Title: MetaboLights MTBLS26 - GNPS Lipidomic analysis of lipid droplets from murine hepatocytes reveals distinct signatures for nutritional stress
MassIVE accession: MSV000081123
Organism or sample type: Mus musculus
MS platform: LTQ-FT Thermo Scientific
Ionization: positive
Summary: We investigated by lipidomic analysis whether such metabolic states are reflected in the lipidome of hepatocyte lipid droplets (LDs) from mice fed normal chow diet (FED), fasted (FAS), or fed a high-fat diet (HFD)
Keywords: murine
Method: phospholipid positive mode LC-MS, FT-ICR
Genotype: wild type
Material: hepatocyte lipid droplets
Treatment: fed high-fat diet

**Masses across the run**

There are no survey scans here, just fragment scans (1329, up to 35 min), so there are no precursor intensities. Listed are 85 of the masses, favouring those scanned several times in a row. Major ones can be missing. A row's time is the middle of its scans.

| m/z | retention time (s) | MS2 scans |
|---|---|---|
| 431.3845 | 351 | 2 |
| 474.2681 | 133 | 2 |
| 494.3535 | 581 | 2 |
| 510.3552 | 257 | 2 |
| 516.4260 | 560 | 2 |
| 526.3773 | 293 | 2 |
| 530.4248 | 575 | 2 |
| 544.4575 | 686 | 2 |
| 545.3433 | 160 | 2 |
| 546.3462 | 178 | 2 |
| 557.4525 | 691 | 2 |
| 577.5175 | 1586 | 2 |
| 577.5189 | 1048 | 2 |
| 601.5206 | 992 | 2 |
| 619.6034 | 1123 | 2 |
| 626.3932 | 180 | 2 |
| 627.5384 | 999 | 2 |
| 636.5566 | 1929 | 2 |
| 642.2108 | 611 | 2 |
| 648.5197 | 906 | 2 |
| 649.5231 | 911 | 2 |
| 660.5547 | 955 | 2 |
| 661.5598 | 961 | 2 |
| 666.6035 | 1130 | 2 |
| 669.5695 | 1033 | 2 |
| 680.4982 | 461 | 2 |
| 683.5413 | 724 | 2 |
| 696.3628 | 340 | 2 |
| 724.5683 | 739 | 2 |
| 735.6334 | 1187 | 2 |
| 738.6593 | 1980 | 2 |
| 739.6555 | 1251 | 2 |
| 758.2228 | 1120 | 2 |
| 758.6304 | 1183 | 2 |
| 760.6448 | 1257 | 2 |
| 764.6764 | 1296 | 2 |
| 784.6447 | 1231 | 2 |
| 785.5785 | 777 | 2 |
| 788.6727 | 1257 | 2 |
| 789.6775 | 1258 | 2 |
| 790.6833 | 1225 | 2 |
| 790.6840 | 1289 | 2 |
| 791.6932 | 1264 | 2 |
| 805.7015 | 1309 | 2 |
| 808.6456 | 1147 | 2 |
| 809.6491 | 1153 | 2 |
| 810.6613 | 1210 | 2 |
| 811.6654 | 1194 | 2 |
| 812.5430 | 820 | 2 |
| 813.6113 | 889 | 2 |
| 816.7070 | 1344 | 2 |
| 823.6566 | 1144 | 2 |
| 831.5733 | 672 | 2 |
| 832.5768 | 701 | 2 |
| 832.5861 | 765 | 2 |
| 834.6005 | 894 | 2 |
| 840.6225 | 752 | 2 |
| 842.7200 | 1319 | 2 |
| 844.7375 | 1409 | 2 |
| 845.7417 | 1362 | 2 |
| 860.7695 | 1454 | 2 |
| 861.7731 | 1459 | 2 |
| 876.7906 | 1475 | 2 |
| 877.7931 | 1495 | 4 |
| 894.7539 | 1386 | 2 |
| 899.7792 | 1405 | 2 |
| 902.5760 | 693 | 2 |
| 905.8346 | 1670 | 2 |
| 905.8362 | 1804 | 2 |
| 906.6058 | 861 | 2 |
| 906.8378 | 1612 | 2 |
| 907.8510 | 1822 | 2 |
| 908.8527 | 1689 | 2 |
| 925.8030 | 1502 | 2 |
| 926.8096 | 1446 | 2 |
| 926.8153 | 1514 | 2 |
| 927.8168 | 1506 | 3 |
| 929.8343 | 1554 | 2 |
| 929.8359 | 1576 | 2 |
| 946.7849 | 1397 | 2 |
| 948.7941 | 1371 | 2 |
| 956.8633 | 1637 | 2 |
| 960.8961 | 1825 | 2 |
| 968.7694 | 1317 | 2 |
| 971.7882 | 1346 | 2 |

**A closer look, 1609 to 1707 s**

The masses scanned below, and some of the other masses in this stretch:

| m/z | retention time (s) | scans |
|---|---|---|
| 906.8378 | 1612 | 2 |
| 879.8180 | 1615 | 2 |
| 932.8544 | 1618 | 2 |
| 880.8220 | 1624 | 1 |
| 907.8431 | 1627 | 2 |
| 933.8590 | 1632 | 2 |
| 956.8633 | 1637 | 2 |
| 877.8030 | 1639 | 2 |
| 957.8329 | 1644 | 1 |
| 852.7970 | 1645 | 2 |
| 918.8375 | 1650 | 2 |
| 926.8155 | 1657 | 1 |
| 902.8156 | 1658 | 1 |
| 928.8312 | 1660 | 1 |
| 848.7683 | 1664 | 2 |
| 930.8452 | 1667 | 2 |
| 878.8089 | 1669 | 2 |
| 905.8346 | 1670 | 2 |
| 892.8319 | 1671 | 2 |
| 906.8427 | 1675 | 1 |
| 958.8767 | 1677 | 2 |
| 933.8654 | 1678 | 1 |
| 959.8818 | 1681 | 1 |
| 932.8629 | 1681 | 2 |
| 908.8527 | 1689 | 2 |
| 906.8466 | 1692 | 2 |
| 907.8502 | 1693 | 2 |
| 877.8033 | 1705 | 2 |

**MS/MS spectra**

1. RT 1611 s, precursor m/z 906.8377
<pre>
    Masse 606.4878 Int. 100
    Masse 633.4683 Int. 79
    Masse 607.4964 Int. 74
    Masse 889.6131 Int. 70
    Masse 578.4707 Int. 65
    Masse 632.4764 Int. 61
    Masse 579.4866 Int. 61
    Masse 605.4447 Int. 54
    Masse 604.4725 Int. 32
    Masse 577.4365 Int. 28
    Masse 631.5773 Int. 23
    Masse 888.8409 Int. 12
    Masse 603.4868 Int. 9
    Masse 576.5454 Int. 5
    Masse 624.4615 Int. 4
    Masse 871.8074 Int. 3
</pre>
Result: Best ion formula, uncertain: C57H110NO6+. What was isolated is the M+2 isotope of that ion.

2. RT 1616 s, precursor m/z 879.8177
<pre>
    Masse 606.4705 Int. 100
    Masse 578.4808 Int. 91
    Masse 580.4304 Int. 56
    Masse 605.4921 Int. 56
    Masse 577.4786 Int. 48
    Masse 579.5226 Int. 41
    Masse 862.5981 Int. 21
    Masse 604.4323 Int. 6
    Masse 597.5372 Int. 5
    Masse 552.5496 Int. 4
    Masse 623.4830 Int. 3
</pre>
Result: Best ion formula, uncertain: C55H108NO6+. What was isolated is the M+1 isotope of that ion.

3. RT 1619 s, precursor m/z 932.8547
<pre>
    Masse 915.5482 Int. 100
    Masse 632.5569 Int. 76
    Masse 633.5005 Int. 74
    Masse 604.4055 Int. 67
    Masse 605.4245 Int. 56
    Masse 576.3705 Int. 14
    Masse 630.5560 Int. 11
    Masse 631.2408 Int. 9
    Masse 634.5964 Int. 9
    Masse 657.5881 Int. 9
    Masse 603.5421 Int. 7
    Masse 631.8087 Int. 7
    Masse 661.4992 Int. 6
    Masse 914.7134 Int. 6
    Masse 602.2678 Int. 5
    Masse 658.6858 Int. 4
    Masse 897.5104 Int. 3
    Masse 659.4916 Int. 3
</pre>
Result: Best ion formula, uncertain: C59H114NO6+. This scan alone may not settle the call. Much of the strong signal is not assigned to this ion.

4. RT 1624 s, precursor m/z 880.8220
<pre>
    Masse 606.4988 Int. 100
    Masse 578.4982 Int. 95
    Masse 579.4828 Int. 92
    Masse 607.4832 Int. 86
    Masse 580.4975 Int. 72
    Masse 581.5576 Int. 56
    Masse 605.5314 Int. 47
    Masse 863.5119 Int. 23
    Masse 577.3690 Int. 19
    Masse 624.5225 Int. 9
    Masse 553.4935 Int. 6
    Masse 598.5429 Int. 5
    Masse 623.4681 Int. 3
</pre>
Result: Best ion formula, uncertain: C55H108NO6+. What was isolated is the M+2 isotope of that ion.

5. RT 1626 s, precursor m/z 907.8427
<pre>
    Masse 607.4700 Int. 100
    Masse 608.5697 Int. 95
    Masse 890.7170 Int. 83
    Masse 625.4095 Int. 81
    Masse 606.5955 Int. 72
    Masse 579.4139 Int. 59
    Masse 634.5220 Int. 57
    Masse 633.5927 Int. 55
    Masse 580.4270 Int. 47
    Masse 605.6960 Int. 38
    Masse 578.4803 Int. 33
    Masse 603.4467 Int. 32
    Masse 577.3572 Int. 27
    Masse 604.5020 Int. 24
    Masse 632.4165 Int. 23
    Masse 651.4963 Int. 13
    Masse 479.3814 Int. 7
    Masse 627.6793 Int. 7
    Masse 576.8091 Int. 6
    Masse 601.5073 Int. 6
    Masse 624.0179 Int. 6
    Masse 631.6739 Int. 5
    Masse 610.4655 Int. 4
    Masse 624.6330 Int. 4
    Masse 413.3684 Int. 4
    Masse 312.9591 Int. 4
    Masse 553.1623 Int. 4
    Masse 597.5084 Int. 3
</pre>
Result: Best ion formula, uncertain: C57H112NO6+. What was isolated is the M+1 isotope of that ion.

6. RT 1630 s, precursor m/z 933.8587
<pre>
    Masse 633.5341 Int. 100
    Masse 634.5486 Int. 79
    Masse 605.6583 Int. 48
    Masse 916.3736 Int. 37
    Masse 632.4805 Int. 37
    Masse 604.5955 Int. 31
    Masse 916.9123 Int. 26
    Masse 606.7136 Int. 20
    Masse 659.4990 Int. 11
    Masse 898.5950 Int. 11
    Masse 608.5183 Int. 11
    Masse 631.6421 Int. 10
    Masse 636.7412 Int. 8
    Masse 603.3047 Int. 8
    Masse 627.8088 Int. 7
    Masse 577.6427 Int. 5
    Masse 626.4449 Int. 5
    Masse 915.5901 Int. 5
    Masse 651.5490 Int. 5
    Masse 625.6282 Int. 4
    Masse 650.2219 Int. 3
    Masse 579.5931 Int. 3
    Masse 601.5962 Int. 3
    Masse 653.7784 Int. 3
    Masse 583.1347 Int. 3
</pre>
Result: Best ion formula, uncertain: C59H114NO6+. What was isolated is the M+1 isotope of that ion. Confidence 0.67.

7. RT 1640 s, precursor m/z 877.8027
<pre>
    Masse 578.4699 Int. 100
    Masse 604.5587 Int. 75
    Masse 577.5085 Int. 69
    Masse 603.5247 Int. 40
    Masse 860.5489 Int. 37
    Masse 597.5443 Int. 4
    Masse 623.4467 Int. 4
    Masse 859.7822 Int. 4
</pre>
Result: Best ion formula, uncertain: C55H106NO6+. What was isolated is the M+1 isotope of that ion.

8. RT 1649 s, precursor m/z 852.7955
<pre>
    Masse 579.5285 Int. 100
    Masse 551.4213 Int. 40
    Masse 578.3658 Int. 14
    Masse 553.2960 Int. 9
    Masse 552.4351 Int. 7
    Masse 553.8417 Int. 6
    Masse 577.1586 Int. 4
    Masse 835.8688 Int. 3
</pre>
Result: Best ion formula, uncertain: C53H106NO6+. Much of the strong signal is not assigned to this ion.

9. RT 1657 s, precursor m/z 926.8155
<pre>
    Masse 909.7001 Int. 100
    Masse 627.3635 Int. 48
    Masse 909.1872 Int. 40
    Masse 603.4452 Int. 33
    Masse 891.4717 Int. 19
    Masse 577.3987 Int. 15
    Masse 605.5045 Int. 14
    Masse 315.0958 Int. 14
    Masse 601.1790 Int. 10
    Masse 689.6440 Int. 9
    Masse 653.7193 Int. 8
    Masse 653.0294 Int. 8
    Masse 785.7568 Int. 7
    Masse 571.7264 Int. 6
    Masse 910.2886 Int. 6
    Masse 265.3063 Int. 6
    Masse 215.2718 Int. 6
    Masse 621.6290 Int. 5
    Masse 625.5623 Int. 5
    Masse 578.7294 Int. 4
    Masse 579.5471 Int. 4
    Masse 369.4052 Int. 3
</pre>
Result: Best ion formula, uncertain: C59H108NO6+. Much of the strong signal is not assigned to this ion.

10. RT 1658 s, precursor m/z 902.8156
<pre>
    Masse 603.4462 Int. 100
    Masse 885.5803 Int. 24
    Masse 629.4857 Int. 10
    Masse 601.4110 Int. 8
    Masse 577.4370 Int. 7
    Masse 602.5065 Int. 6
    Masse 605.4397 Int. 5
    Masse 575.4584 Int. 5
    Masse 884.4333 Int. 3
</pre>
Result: Best ion formula, uncertain: C57H108NO6+. Much of the strong signal is not assigned to this ion.

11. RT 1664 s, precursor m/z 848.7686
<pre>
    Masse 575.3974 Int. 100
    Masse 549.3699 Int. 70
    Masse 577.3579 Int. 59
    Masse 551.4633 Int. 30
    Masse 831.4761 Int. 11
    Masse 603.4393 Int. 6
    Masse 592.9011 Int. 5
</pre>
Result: Best ion formula, uncertain: C53H102NO6+. This scan alone may not settle the call. Much of the strong signal is not assigned to this ion.

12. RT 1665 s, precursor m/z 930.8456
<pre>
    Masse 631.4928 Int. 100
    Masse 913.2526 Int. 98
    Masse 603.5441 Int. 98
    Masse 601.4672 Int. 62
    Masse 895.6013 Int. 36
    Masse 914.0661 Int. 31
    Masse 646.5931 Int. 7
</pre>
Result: Best ion formula, uncertain: C59H112NO6+. Much of the strong signal is not assigned to this ion.

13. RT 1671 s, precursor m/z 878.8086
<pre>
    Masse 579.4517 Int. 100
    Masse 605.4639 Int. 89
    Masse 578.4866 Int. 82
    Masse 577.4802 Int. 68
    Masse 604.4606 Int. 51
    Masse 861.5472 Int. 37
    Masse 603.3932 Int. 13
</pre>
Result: Best ion formula, uncertain: C55H106NO6+. What was isolated is the M+2 isotope of that ion.

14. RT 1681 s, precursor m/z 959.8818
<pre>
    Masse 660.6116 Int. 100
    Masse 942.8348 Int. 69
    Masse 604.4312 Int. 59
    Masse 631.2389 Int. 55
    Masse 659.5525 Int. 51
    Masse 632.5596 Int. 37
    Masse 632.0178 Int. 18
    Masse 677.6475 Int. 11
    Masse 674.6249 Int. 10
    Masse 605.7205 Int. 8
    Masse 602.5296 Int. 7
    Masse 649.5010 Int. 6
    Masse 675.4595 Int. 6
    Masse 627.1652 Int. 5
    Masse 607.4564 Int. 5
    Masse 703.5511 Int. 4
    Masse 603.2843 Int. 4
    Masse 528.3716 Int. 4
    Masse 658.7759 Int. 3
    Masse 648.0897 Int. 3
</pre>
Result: Best ion formula, uncertain: C61H116NO6+. What was isolated is the M+1 isotope of that ion.

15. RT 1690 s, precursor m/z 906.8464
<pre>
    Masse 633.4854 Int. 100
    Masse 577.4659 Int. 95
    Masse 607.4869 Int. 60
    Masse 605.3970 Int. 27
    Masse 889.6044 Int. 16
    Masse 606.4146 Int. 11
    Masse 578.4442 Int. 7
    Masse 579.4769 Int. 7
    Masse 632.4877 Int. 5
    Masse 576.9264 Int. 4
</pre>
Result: Best ion formula, uncertain: C57H112NO6+. This scan alone may not settle the call. Much of the strong signal is not assigned to this ion.

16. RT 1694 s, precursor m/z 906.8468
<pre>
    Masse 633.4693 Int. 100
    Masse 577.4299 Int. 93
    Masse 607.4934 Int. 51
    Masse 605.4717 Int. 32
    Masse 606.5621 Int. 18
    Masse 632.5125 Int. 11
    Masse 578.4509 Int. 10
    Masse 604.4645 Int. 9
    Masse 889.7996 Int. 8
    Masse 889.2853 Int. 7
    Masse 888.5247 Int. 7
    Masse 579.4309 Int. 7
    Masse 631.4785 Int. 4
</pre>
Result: Best ion formula, uncertain: C57H112NO6+. This scan alone may not settle the call. Much of the strong signal is not assigned to this ion.

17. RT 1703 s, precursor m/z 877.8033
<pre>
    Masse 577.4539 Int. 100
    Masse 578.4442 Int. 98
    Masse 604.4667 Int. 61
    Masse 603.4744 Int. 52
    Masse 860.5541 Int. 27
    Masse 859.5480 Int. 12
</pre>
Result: Best ion formula, uncertain: C55H106NO6+. What was isolated is the M+1 isotope of that ion.

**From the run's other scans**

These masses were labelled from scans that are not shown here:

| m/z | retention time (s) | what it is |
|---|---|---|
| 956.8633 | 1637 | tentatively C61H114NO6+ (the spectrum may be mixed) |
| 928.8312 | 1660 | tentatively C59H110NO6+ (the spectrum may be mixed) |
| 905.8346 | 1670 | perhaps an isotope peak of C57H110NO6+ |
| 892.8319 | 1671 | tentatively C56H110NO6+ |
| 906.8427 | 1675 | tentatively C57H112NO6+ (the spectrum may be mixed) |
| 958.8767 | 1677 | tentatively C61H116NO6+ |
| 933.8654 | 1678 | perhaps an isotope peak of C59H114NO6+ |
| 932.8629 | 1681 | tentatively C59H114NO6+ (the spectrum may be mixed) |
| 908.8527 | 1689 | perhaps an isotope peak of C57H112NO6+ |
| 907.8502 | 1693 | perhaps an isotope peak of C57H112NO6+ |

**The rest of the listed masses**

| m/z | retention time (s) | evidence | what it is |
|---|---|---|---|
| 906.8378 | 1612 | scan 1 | perhaps an isotope peak of C57H110NO6+ |
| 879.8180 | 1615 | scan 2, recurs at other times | perhaps an isotope peak of C55H108NO6+ (perhaps background, or a peak's tail) |
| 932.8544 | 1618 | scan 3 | tentatively C59H114NO6+ (the spectrum may be mixed) |
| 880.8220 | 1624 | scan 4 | perhaps an isotope peak of C55H108NO6+ |
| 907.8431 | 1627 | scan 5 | perhaps an isotope peak of C57H112NO6+ |
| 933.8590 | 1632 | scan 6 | perhaps an isotope peak of C59H114NO6+ |
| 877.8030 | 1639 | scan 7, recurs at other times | perhaps an isotope peak of C55H106NO6+ (perhaps background, or a peak's tail) |
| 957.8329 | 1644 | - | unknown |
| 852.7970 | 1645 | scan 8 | tentatively C53H106NO6+ (the spectrum may be mixed) |
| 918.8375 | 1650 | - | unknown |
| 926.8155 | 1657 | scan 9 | tentatively C59H108NO6+ (the spectrum may be mixed) |
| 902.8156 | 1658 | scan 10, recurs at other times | tentatively C57H108NO6+ (the spectrum may be mixed) (perhaps background, or a peak's tail) |
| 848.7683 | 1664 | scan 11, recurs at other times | tentatively C53H102NO6+ (the spectrum may be mixed) (perhaps background, or a peak's tail) |
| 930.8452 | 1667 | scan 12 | tentatively C59H112NO6+ (the spectrum may be mixed) |
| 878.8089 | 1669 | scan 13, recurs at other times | perhaps an isotope peak of C55H106NO6+ (perhaps background, or a peak's tail) |
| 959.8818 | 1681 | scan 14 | perhaps an isotope peak of C61H116NO6+ |
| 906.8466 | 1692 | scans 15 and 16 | tentatively C57H112NO6+ (the spectrum may be mixed) |
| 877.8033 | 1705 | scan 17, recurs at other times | perhaps an isotope peak of C55H106NO6+ (perhaps background, or a peak's tail) |